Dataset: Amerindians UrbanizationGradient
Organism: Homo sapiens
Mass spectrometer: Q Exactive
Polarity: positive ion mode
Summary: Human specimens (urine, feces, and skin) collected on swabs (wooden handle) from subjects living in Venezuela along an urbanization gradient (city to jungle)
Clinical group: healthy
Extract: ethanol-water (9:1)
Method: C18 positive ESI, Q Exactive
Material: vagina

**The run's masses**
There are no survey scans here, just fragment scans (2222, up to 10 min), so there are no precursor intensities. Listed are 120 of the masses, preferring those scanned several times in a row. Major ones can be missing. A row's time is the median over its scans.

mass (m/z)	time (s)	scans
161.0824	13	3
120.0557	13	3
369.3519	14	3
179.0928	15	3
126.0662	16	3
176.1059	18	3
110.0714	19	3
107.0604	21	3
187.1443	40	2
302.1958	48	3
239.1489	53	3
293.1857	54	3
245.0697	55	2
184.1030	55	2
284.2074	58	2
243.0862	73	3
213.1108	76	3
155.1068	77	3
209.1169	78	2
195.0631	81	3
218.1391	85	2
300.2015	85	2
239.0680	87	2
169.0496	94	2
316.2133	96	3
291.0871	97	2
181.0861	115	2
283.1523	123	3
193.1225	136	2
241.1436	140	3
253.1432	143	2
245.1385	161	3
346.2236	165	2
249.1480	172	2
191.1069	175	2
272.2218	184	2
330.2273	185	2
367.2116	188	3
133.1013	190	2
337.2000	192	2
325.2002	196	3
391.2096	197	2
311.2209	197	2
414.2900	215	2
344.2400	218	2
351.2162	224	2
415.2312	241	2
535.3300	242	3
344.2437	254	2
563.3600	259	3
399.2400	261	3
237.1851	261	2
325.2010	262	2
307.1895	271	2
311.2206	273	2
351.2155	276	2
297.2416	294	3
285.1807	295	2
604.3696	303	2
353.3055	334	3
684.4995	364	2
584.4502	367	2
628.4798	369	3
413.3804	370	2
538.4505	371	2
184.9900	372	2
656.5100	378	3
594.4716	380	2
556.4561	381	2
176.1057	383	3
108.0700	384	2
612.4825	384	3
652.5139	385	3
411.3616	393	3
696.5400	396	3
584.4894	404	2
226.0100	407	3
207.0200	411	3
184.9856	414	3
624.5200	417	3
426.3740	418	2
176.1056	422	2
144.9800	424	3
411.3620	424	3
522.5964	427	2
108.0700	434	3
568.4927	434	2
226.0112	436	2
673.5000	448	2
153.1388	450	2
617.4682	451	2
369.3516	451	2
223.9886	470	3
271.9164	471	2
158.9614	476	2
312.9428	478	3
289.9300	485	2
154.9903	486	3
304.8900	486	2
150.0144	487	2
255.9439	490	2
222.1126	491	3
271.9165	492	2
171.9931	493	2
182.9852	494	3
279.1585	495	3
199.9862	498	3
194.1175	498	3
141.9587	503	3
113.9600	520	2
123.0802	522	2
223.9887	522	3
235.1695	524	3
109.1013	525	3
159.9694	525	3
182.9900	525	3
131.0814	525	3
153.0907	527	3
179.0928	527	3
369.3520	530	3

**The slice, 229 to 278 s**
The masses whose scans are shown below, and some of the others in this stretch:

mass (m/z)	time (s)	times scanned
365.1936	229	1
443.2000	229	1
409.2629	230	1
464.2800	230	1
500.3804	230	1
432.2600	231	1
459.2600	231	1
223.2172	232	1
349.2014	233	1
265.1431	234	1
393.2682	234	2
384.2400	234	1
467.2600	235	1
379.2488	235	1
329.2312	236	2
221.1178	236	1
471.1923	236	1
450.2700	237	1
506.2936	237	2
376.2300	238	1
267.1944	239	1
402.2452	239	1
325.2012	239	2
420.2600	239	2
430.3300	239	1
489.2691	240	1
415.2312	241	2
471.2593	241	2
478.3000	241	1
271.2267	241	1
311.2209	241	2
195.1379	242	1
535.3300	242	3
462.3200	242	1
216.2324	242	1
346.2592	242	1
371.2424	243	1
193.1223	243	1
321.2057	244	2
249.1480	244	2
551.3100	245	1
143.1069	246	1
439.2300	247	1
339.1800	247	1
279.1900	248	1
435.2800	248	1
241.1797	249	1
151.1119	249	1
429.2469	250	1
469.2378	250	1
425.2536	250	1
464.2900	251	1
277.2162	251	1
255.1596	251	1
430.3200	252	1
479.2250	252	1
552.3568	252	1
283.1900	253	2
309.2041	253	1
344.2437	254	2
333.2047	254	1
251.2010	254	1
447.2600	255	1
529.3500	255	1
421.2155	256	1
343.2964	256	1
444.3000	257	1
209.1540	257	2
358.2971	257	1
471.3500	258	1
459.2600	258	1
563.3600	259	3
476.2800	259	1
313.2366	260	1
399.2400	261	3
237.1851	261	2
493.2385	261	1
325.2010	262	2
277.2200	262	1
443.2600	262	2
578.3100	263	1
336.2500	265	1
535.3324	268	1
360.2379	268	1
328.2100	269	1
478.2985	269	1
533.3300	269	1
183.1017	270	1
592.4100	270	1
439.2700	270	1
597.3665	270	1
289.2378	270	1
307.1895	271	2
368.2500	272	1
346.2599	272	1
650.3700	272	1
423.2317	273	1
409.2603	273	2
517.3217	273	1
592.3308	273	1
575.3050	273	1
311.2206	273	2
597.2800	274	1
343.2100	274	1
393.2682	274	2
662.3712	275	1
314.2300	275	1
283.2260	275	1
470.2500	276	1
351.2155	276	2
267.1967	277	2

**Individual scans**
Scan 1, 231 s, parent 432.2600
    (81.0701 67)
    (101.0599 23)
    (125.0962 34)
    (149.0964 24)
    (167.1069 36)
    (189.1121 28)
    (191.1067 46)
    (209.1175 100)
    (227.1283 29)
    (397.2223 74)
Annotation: C21H38NO8+; most likely C21H34O8 as [M+NH4]+. No structure assigned. Estimated probability 0.99.
Assigned peaks:
397.2223 C21H33O7+ loss of H2O + NH3
227.1283 C12H19O4+
209.1175 C12H17O3+
191.1067 C12H15O2+
189.1121 C9H17O4+
167.1069 C10H15O2+
149.0964 C10H13O+
101.0599 C5H9O2+
81.0701 C6H9+

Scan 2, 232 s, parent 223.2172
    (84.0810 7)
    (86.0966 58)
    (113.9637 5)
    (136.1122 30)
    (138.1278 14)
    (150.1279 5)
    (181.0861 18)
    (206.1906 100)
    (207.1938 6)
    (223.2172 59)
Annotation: C14H27N2+; most likely C14H26N2 as [M+H]+. No structure assigned. Estimated probability 0.96.
Assigned peaks:
223.2172 precursor
206.1906 C14H24N+ loss of NH3
150.1279 C10H16N+ loss of C4H11N
138.1278 C9H16N+ loss of C5H11N
136.1122 C9H14N+ loss of C5H13N
86.0966 C5H12N+
84.0810 C5H10N+

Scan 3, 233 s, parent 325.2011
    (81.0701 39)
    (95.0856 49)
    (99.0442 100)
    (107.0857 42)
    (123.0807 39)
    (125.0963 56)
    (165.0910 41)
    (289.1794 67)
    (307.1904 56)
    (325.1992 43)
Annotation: Ion formula C18H29O5+; adduct and structure open. Estimated probability 1.00.
Assigned peaks:
325.1992 precursor
307.1904 C18H27O4+ loss of H2O
289.1794 C18H25O3+ loss of 2 H2O
165.0910 C10H13O2+
107.0857 C8H11+
99.0442 C5H7O2+
95.0856 C7H11+
81.0701 C6H9+

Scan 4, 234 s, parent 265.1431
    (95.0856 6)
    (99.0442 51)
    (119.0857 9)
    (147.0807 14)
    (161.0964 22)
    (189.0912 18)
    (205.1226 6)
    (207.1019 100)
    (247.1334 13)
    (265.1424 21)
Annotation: Ion formula C15H21O4+; adduct and structure open. Estimated probability 1.00.
Assigned peaks:
265.1424 precursor
247.1334 C15H19O3+ loss of H2O
207.1019 C12H15O3+ loss of C3H6O
205.1226 C13H17O2+ loss of C2H4O2
189.0912 C12H13O2+ loss of C3H8O2
161.0964 C11H13O+
147.0807 C10H11O+
119.0857 C9H11+
99.0442 C5H7O2+
95.0856 C7H11+

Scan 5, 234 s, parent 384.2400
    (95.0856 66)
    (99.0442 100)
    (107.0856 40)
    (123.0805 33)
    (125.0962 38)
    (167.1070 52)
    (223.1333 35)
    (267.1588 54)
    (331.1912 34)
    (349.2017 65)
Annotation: C20H34NO6+; most likely C20H30O6 as [M+NH4]+. No structure assigned. Estimated probability 0.94.
Assigned peaks:
349.2017 C20H29O5+ loss of H2O + NH3
331.1912 C20H27O4+ loss of 2 H2O + NH3
267.1588 C15H23O4+
223.1333 C13H19O3+
167.1070 C10H15O2+
107.0856 C8H11+
99.0442 C5H7O2+
95.0856 C7H11+

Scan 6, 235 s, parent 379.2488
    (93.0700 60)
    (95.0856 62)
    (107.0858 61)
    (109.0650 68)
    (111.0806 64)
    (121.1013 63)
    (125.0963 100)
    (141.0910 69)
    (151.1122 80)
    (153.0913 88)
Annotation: C22H35O5+; most likely C22H34O5 as [M+H]+. No structure assigned. Estimated probability 0.81.
Assigned peaks:
153.0913 C9H13O2+
151.1122 C10H15O+
141.0910 C8H13O2+
111.0806 C7H11O+
109.0650 C7H9O+
107.0858 C8H11+
95.0856 C7H11+
93.0700 C7H9+

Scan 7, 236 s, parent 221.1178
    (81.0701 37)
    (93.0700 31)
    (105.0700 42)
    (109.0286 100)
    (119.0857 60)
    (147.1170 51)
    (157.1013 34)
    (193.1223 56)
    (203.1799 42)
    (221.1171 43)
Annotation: Ion formula C13H17O3+; adduct and structure open. Estimated probability 1.00.
Assigned peaks:
221.1171 precursor
193.1223 C12H17O2+ loss of CO
157.1013 C12H13+ loss of CH2O2 + H2O
147.1170 C11H15+ loss of C2H2O3
119.0857 C9H11+
109.0286 C6H5O2+
105.0700 C8H9+
93.0700 C7H9+
81.0701 C6H9+

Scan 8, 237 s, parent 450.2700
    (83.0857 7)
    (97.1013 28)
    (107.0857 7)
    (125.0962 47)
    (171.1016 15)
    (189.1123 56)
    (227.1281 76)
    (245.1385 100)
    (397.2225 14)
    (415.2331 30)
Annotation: Ion formula probably C21H40NO9+.
Assigned peaks:
415.2331 C21H35O8+ loss of H2O + NH3
397.2225 C21H33O7+ loss of 2 H2O + NH3
245.1385 C12H21O5+
227.1281 C12H19O4+
189.1123 C9H17O4+
171.1016 C9H15O3+
107.0857 C8H11+
97.1013 C7H13+
83.0857 C6H11+

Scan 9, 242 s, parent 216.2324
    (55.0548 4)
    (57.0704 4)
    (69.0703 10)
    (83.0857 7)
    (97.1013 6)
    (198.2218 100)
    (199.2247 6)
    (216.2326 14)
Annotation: A weak lead: SPB 13:0;O, C13H29NO, [M+H]+. Estimated probability 0.57.
Assigned peaks:
216.2326 precursor
198.2218 C13H28N+ loss of H2O
97.1013 C7H13+
83.0857 C6H11+
69.0703 C5H9+
57.0704 C4H9+
55.0548 C4H7+

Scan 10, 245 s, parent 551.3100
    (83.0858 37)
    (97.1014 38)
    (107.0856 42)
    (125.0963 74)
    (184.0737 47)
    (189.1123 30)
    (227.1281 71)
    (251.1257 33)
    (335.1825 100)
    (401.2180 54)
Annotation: Small ions: 107.0856 C8H11+, 97.1014 C7H13+, 83.0858 C6H11+.

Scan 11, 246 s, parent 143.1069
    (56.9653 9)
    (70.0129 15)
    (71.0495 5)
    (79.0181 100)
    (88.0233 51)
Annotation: C8H15O2+; most likely C8H14O2 as [M+H]+. No structure assigned. Much of the strong signal is not assigned to this ion.

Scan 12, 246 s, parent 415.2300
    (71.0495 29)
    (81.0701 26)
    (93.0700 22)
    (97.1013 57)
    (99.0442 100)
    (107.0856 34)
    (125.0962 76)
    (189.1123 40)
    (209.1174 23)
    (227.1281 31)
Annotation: Ion formula probably C21H35O8+. This scan alone may not settle the call. Estimated probability 0.84.
Assigned peaks:
227.1281 C12H19O4+
209.1174 C12H17O3+
189.1123 C9H17O4+
107.0856 C8H11+
99.0442 C5H7O2+
97.1013 C7H13+
93.0700 C7H9+
81.0701 C6H9+
71.0495 C4H7O+

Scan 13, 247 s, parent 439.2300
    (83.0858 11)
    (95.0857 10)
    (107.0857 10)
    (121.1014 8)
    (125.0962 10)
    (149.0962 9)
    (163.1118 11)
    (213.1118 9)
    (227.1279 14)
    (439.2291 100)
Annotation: Ion formula probably C21H36NaO8+. This scan alone may not settle the call. Estimated probability 0.68.
Assigned peaks:
439.2291 precursor
227.1279 C12H19O4+
213.1118 C11H17O4+
163.1118 C11H15O+
149.0962 C10H13O+
107.0857 C8H11+
95.0857 C7H11+
83.0858 C6H11+

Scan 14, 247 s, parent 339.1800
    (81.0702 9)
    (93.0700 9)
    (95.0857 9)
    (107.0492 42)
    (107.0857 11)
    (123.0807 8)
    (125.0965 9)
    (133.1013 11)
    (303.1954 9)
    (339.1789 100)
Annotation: Ion formula probably C16H28NaO6+. This ion alone may not settle the call. Estimated probability 0.62.
Assigned peaks:
339.1789 precursor
107.0857 C8H11+
107.0492 C7H7O+
95.0857 C7H11+
93.0700 C7H9+
81.0702 C6H9+

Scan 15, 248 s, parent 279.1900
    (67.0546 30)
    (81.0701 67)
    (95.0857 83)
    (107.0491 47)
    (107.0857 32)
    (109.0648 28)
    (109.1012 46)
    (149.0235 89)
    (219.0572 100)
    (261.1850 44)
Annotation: Small ions: 109.1012 C8H13+, 107.0857 C8H11+, 95.0857 C7H11+, 81.0701 C6H9+, 67.0546 C5H7+.

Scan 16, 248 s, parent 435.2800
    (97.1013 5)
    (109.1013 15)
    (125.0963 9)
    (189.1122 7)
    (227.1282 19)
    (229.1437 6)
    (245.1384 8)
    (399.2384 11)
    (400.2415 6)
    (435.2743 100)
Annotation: Precursor loses H2O + NH3 to 400.2415. Small ions: 109.1013 C8H13+, 97.1013 C7H13+.

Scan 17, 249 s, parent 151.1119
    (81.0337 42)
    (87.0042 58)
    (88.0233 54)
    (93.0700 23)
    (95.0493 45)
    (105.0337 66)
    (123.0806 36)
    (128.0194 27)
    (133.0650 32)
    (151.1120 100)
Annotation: Ion formula C10H15O+; adduct and structure open. Estimated probability 1.00.
Assigned peaks:
151.1120 precursor
95.0493 C6H7O+ loss of C4H8
93.0700 C7H9+ loss of C3H6O
81.0337 C5H5O+ loss of C5H10

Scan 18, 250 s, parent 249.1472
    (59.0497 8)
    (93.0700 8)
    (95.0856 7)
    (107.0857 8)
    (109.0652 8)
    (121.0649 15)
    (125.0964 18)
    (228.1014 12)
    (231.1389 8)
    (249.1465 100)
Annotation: Small ions: 107.0857 C8H11+, 95.0856 C7H11+, 93.0700 C7H9+, 59.0497 C3H7O+.

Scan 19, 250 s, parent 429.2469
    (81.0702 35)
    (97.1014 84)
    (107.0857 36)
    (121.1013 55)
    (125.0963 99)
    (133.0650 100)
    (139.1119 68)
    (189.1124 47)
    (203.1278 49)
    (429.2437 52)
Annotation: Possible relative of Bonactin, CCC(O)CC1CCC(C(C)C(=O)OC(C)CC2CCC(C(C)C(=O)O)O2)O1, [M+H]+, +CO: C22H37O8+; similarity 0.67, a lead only. Ranked ion formulas (unconfirmed): C22H37O8+ 0.62. If C22H37O8+: peaks explained: 203.1278 C10H19O4+, 189.1124 C9H17O4+, 139.1119 C9H15O+, 133.0650 C9H9O+, 107.0857 C8H11+, 97.1014 C7H13+, 81.0702 C6H9+.

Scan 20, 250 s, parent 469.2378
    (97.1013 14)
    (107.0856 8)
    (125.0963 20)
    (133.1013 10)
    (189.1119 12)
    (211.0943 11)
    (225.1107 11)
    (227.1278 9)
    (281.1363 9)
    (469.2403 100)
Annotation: Ion formula probably C22H38NaO9+. Estimated probability 0.65.
Assigned peaks:
469.2403 precursor
281.1363 C13H22NaO5+
227.1278 C12H19O4+
225.1107 C10H18NaO4+
211.0943 C9H16NaO4+
189.1119 C9H17O4+
107.0856 C8H11+
97.1013 C7H13+

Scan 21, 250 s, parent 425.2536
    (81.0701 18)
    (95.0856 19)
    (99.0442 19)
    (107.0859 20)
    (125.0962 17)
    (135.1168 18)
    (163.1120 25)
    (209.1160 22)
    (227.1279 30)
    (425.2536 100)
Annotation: Ion formula probably C23H37O7+. Estimated probability 0.63.
Assigned peaks:
425.2536 precursor
227.1279 C12H19O4+
209.1160 C12H17O3+
163.1120 C11H15O+
135.1168 C10H15+
107.0859 C8H11+
99.0442 C5H7O2+
95.0856 C7H11+
81.0701 C6H9+

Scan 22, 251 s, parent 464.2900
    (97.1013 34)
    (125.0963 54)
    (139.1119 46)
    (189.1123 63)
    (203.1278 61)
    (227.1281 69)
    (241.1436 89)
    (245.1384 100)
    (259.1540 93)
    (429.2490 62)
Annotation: Small ions: 97.1013 C7H13+.

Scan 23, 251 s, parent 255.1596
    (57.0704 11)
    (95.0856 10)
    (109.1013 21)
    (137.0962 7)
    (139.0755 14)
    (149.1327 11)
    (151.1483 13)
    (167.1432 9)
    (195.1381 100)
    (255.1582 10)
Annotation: C14H23O4+; most likely C14H22O4 as [M+H]+. No structure assigned. Estimated probability 0.89.
Assigned peaks:
255.1582 precursor
195.1381 C12H19O2+ loss of C2H4O2
167.1432 C11H19O+ loss of C3H4O3
151.1483 C11H19+
149.1327 C11H17+
139.0755 C8H11O2+
137.0962 C9H13O+
109.1013 C8H13+
95.0856 C7H11+
57.0704 C4H9+

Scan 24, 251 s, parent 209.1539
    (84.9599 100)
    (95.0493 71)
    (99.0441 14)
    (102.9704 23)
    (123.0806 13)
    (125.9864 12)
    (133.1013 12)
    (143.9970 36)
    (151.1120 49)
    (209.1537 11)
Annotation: C13H21O2+; most likely C13H20O2 as [M+H]+. No structure assigned.

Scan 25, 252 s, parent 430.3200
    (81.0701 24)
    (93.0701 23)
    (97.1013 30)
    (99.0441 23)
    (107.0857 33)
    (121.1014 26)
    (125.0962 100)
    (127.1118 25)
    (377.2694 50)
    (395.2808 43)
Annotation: C23H44NO6+; most likely C23H40O6 as [M+NH4]+. No structure assigned. This scan alone may not settle the call. Estimated probability 0.76.
Assigned peaks:
395.2808 C23H39O5+ loss of H2O + NH3
377.2694 C23H37O4+ loss of 2 H2O + NH3
127.1118 C8H15O+
107.0857 C8H11+
99.0441 C5H7O2+
97.1013 C7H13+
93.0701 C7H9+
81.0701 C6H9+

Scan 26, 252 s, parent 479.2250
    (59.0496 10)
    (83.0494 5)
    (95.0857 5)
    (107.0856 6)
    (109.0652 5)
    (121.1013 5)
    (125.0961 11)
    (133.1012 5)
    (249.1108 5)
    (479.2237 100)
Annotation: C23H36NaO9+; most likely C23H36O9 as [M+Na]+. No structure assigned. This scan alone may not settle the call. Estimated probability 0.77.
Assigned peaks:
479.2237 precursor
109.0652 C7H9O+
107.0856 C8H11+
95.0857 C7H11+
83.0494 C5H7O+
59.0496 C3H7O+

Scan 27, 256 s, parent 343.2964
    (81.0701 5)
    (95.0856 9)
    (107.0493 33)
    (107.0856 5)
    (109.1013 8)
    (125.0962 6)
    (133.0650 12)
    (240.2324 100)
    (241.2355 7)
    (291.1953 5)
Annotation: Ion formula C19H39N2O3+; adduct and structure open. Estimated probability 1.00.
Assigned peaks:
240.2324 C15H30NO+
133.0650 C9H9O+
109.1013 C8H13+
107.0856 C8H11+
107.0493 C7H7O+
95.0856 C7H11+
81.0701 C6H9+

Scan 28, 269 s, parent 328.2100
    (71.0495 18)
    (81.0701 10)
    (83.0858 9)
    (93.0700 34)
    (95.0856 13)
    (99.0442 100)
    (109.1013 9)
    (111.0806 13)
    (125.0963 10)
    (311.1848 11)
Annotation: Ion formula probably C17H30NO5+. This scan alone may not settle the call. Estimated probability 0.61.
Assigned peaks:
311.1848 C17H27O5+ loss of NH3
111.0806 C7H11O+
109.1013 C8H13+
99.0442 C5H7O2+
95.0856 C7H11+
93.0700 C7H9+
83.0858 C6H11+
81.0701 C6H9+
71.0495 C4H7O+

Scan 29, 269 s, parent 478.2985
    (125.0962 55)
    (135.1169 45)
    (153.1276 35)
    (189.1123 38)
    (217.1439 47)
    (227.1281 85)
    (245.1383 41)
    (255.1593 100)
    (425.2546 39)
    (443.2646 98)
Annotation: Ion formula probably C23H44NO9+.
Assigned peaks:
443.2646 C23H39O8+ loss of H2O + NH3
425.2546 C23H37O7+ loss of 2 H2O + NH3
255.1593 C14H23O4+
245.1383 C12H21O5+
227.1281 C12H19O4+
217.1439 C11H21O4+
189.1123 C9H17O4+
153.1276 C10H17O+
135.1169 C10H15+

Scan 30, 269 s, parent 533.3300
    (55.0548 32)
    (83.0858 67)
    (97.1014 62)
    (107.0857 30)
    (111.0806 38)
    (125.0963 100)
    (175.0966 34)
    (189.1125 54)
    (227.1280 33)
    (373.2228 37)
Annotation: Ion formula probably C27H49O10+.
Assigned peaks:
373.2228 C19H33O7+
227.1280 C12H19O4+
189.1125 C9H17O4+
175.0966 C8H15O4+
111.0806 C7H11O+
107.0857 C8H11+
97.1014 C7H13+
83.0858 C6H11+
55.0548 C4H7+

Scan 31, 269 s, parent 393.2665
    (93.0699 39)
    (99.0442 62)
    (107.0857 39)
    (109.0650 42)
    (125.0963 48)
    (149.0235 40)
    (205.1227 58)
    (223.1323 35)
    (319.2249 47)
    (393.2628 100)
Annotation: Ion formula probably C23H37O5+. Estimated probability 0.72.
Assigned peaks:
393.2628 precursor
319.2249 C20H31O3+ loss of C3H6O2
223.1323 C13H19O3+
205.1227 C13H17O2+
149.0235 C8H5O3+
109.0650 C7H9O+
107.0857 C8H11+
99.0442 C5H7O2+
93.0699 C7H9+

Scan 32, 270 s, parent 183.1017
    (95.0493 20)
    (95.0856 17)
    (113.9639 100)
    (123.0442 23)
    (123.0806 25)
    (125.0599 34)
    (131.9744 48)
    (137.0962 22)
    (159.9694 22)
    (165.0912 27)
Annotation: C10H15O3+; most likely C10H14O3 as [M+H]+. No structure assigned. Estimated probability 0.81.
Assigned peaks:
165.0912 C10H13O2+ loss of H2O
137.0962 C9H13O+ loss of CH2O2
125.0599 C7H9O2+ loss of C3H6O
123.0442 C7H7O2+ loss of C3H8O
95.0856 C7H11+ loss of C3H4O3
95.0493 C6H7O+ loss of C4H8O2

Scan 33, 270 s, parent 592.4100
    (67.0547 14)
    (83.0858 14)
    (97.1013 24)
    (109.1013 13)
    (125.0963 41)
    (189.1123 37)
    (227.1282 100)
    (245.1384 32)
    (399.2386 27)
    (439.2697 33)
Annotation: Small ions: 109.1013 C8H13+, 97.1013 C7H13+, 83.0858 C6H11+, 67.0547 C5H7+.

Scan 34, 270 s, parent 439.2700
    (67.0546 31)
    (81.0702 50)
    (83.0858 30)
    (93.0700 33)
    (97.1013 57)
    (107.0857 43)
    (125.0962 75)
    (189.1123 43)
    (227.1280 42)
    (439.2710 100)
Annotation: Ion formula probably C24H39O7+. Estimated probability 0.74.
Assigned peaks:
439.2710 precursor
227.1280 C12H19O4+
189.1123 C9H17O4+
107.0857 C8H11+
97.1013 C7H13+
93.0700 C7H9+
83.0858 C6H11+
81.0702 C6H9+
67.0546 C5H7+

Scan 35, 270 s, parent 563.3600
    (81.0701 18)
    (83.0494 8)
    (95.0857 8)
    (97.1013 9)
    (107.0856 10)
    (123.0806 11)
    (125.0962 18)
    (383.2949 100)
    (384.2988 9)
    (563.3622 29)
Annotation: Ranked ion formulas (unconfirmed): C32H51O8+ 0.26. Precursor loses C6H12O6 to 383.2949. Small ions: 107.0856 C8H11+, 97.1013 C7H13+, 95.0857 C7H11+, 81.0701 C6H9+.

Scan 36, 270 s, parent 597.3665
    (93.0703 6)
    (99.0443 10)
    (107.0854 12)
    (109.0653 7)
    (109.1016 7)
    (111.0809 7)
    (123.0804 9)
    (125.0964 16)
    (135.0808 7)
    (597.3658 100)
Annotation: [M+H]+ of C33H48N4O6; best candidate, uncertain: Stercobilinogen, CCC1C(=O)NC(Cc2[nH]c(Cc3[nH]c(CC4NC(=O)C(C)C4CC)c(C)c3CCC(=O)O)c(CCC(=O)O)c2C)C1C. This scan alone may not settle the call. Estimated probability 0.65.
Candidates for C33H48N4O6 [M+H]+, with the chance of each:
Stercobilinogen, CCC1C(=O)NC(Cc2[nH]c(Cc3[nH]c(CC4NC(=O)C(C)C4CC)c(C)c3CCC(=O)O)c(CCC(=O)O)c2C)C1C: 65%
not listed: 35%
Assigned peaks:
597.3658 precursor
135.0808 C9H11O+
111.0809 C7H11O+
109.1016 C8H13+
109.0653 C7H9O+
107.0854 C8H11+
99.0443 C5H7O2+
93.0703 C7H9+

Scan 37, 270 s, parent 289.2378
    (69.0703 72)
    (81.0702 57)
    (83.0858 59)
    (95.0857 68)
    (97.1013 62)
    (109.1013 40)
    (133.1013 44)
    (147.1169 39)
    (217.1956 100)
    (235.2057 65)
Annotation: C16H33O4+; most likely C16H32O4 as [M+H]+. No structure assigned. Estimated probability 0.99.
Candidates for C16H32O4 [M+H]+, with the chance of each:
10,16-dihydroxyhexadecanoic acid, O=C(O)CCCCCCCCC(O)CCCCCCO: 13%
9,16-dihydroxy-palmitic acid, O=C(O)CCCCCCCC(O)CCCCCCCO: 5%
11,16-dihydroxyhexadecanoic acid, O=C(O)CCCCCCCCCC(O)CCCCCO: 3%
not listed: 79%
Assigned peaks:
235.2057 C16H27O+ loss of 3 H2O
217.1956 C16H25+
147.1169 C11H15+
109.1013 C8H13+
97.1013 C7H13+
95.0857 C7H11+
83.0858 C6H11+
81.0702 C6H9+
69.0703 C5H9+

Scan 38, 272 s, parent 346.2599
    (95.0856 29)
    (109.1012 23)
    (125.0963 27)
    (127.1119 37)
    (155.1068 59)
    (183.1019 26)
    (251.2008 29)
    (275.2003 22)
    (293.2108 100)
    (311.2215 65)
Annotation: C18H36NO5+; most likely C18H32O5 as [M+NH4]+. No structure assigned. Estimated probability 0.81.
Assigned peaks:
311.2215 C18H31O4+ loss of H2O + NH3
293.2108 C18H29O3+ loss of 2 H2O + NH3
275.2003 C18H27O2+
251.2008 C16H27O2+
183.1019 C10H15O3+
155.1068 C9H15O2+
127.1119 C8H15O+
109.1012 C8H13+
95.0856 C7H11+

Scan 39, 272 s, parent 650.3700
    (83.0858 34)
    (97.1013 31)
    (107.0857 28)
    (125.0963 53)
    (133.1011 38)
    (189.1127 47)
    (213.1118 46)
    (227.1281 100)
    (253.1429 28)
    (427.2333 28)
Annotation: Ion formula probably C31H56NO13+.
Assigned peaks:
427.2333 C22H35O8+
253.1429 C14H21O4+
227.1281 C12H19O4+
213.1118 C11H17O4+
189.1127 C9H17O4+
107.0857 C8H11+
97.1013 C7H13+
83.0858 C6H11+

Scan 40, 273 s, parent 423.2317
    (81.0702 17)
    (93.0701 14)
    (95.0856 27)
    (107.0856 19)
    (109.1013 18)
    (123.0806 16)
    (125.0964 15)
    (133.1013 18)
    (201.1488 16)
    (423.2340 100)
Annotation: Ranked ion formulas (unconfirmed): C30H31O2+ 0.52; C22H35N2O4S+ 0.31; C18H35N2O9+ 0.11. If C30H31O2+: peaks explained: 109.1013 C8H13+, 107.0856 C8H11+, 95.0856 C7H11+, 93.0701 C7H9+, 81.0702 C6H9+.

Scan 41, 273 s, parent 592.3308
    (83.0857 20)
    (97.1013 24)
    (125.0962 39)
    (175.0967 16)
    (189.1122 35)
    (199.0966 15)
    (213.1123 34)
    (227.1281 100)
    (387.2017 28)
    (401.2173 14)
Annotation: Ion formula probably C28H50NO12+.
Assigned peaks:
401.2173 C20H33O8+
387.2017 C19H31O8+
227.1281 C12H19O4+
213.1123 C11H17O4+
199.0966 C10H15O4+
189.1122 C9H17O4+
175.0967 C8H15O4+
97.1013 C7H13+
83.0857 C6H11+

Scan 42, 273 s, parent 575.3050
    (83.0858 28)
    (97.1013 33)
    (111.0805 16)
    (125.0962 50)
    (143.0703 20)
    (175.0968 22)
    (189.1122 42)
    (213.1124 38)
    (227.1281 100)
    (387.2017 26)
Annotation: Ion formula probably C28H47O12+.
Assigned peaks:
387.2017 C19H31O8+
227.1281 C12H19O4+
213.1124 C11H17O4+
189.1122 C9H17O4+
175.0968 C8H15O4+
143.0703 C7H11O3+
111.0805 C7H11O+
97.1013 C7H13+
83.0858 C6H11+

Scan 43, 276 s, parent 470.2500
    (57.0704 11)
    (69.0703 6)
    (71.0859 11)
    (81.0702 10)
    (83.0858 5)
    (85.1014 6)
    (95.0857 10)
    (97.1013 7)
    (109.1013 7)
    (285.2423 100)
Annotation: Ion formula C20H41NO9P+; adduct and structure open. Estimated probability 1.00.
Assigned peaks:
285.2423 C17H33O3+
109.1013 C8H13+
97.1013 C7H13+
95.0857 C7H11+
85.1014 C6H13+
83.0858 C6H11+
81.0702 C6H9+
71.0859 C5H11+
69.0703 C5H9+
57.0704 C4H9+

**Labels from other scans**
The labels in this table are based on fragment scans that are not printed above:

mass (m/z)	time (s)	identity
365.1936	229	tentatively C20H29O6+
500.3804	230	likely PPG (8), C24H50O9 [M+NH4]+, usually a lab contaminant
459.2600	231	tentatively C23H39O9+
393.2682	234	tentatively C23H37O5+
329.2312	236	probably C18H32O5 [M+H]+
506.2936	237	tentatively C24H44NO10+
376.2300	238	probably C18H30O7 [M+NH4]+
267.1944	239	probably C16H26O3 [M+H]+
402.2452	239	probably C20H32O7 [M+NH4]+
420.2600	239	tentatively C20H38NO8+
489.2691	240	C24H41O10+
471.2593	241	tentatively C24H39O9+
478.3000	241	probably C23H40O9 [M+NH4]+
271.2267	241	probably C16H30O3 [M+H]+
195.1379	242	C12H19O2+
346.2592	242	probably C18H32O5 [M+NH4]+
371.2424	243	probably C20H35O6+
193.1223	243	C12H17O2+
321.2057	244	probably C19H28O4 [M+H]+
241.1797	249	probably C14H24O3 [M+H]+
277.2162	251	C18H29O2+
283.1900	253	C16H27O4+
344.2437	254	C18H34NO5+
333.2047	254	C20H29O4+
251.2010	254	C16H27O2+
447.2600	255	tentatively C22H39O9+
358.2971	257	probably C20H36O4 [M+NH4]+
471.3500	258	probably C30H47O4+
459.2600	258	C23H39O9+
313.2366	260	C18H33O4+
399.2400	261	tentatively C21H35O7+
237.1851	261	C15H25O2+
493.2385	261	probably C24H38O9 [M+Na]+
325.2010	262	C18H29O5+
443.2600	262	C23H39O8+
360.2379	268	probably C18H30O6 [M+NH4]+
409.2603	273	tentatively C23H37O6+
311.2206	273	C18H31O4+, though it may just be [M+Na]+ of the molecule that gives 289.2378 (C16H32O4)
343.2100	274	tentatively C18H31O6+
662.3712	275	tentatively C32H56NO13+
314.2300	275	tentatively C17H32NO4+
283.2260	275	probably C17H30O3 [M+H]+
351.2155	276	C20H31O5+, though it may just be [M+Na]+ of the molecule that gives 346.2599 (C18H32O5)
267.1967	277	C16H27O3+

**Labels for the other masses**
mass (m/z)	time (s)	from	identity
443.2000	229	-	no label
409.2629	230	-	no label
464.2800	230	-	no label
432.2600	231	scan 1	probably C21H34O8 [M+NH4]+
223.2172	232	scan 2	probably C14H26N2 [M+H]+
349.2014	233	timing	probably [M+H-H2O]+ of the molecule that gives 384.2400 (C20H30O6)
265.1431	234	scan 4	C15H21O4+
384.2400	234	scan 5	probably C20H30O6 [M+NH4]+
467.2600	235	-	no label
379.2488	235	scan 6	probably C22H34O5 [M+H]+
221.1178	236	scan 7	C13H17O3+
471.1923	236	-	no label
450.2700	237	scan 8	tentatively C21H40NO9+
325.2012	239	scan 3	C18H29O5+
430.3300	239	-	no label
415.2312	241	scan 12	tentatively C21H35O8+
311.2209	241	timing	probably [M+H-H2O]+ of the molecule that gives 346.2592 (C18H32O5)
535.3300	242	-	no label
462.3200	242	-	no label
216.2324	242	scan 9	tentatively SPB 13:0;O, C13H29NO [M+H]+
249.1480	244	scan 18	no label
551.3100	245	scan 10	no label
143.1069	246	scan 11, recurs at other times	probably C8H14O2 [M+H]+ (the spectrum may be mixed) (perhaps background, or a peak's tail)
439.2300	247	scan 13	tentatively C21H36NaO8+
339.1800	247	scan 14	tentatively C16H28NaO6+
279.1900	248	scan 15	no label
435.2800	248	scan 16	no label
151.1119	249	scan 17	C10H15O+
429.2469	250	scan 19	no label
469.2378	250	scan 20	tentatively C22H38NaO9+
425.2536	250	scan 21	tentatively C23H37O7+
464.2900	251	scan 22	no label
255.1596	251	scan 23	probably C14H22O4 [M+H]+
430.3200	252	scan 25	probably C23H40O6 [M+NH4]+
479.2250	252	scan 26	probably C23H36O9 [M+Na]+
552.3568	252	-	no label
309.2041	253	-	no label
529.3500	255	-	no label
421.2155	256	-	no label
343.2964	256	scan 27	C19H39N2O3+
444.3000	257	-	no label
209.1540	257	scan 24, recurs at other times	probably C13H20O2 [M+H]+ (perhaps background, or a peak's tail)
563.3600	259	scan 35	no label
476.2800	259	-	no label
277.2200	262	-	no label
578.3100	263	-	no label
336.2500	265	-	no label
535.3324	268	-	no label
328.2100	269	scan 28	tentatively C17H30NO5+
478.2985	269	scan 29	tentatively C23H44NO9+
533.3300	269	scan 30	tentatively C27H49O10+
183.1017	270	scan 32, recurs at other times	probably C10H14O3 [M+H]+ (perhaps background, or a peak's tail)
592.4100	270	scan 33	no label
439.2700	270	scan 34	tentatively C24H39O7+
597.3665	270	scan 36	tentatively Stercobilinogen, C33H48N4O6 [M+H]+
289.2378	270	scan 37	probably C16H32O4 [M+H]+
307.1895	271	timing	probably [M+H-2H2O]+ of the molecule that gives 360.2379 (C18H30O6)
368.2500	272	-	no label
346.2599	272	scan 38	probably C18H32O5 [M+NH4]+
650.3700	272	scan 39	tentatively C31H56NO13+
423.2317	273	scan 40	no label
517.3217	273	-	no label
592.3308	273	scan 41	tentatively C28H50NO12+
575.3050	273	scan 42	tentatively C28H47O12+
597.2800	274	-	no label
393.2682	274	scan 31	tentatively C23H37O5+
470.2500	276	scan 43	C20H41NO9P+

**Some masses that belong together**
- At 234 s, 2 masses probably come from one molecule, C20H30O6: 384.2400 [M+NH4]+ and 349.2014 [M+H-H2O]+.
- At 242 s, 2 masses probably come from one molecule, C18H32O5: 346.2592 [M+NH4]+ and 311.2209 [M+H-H2O]+.
- At 268 s, 2 masses probably come from one molecule, C18H30O6: 360.2379 [M+NH4]+ and 307.1895 [M+H-2H2O]+.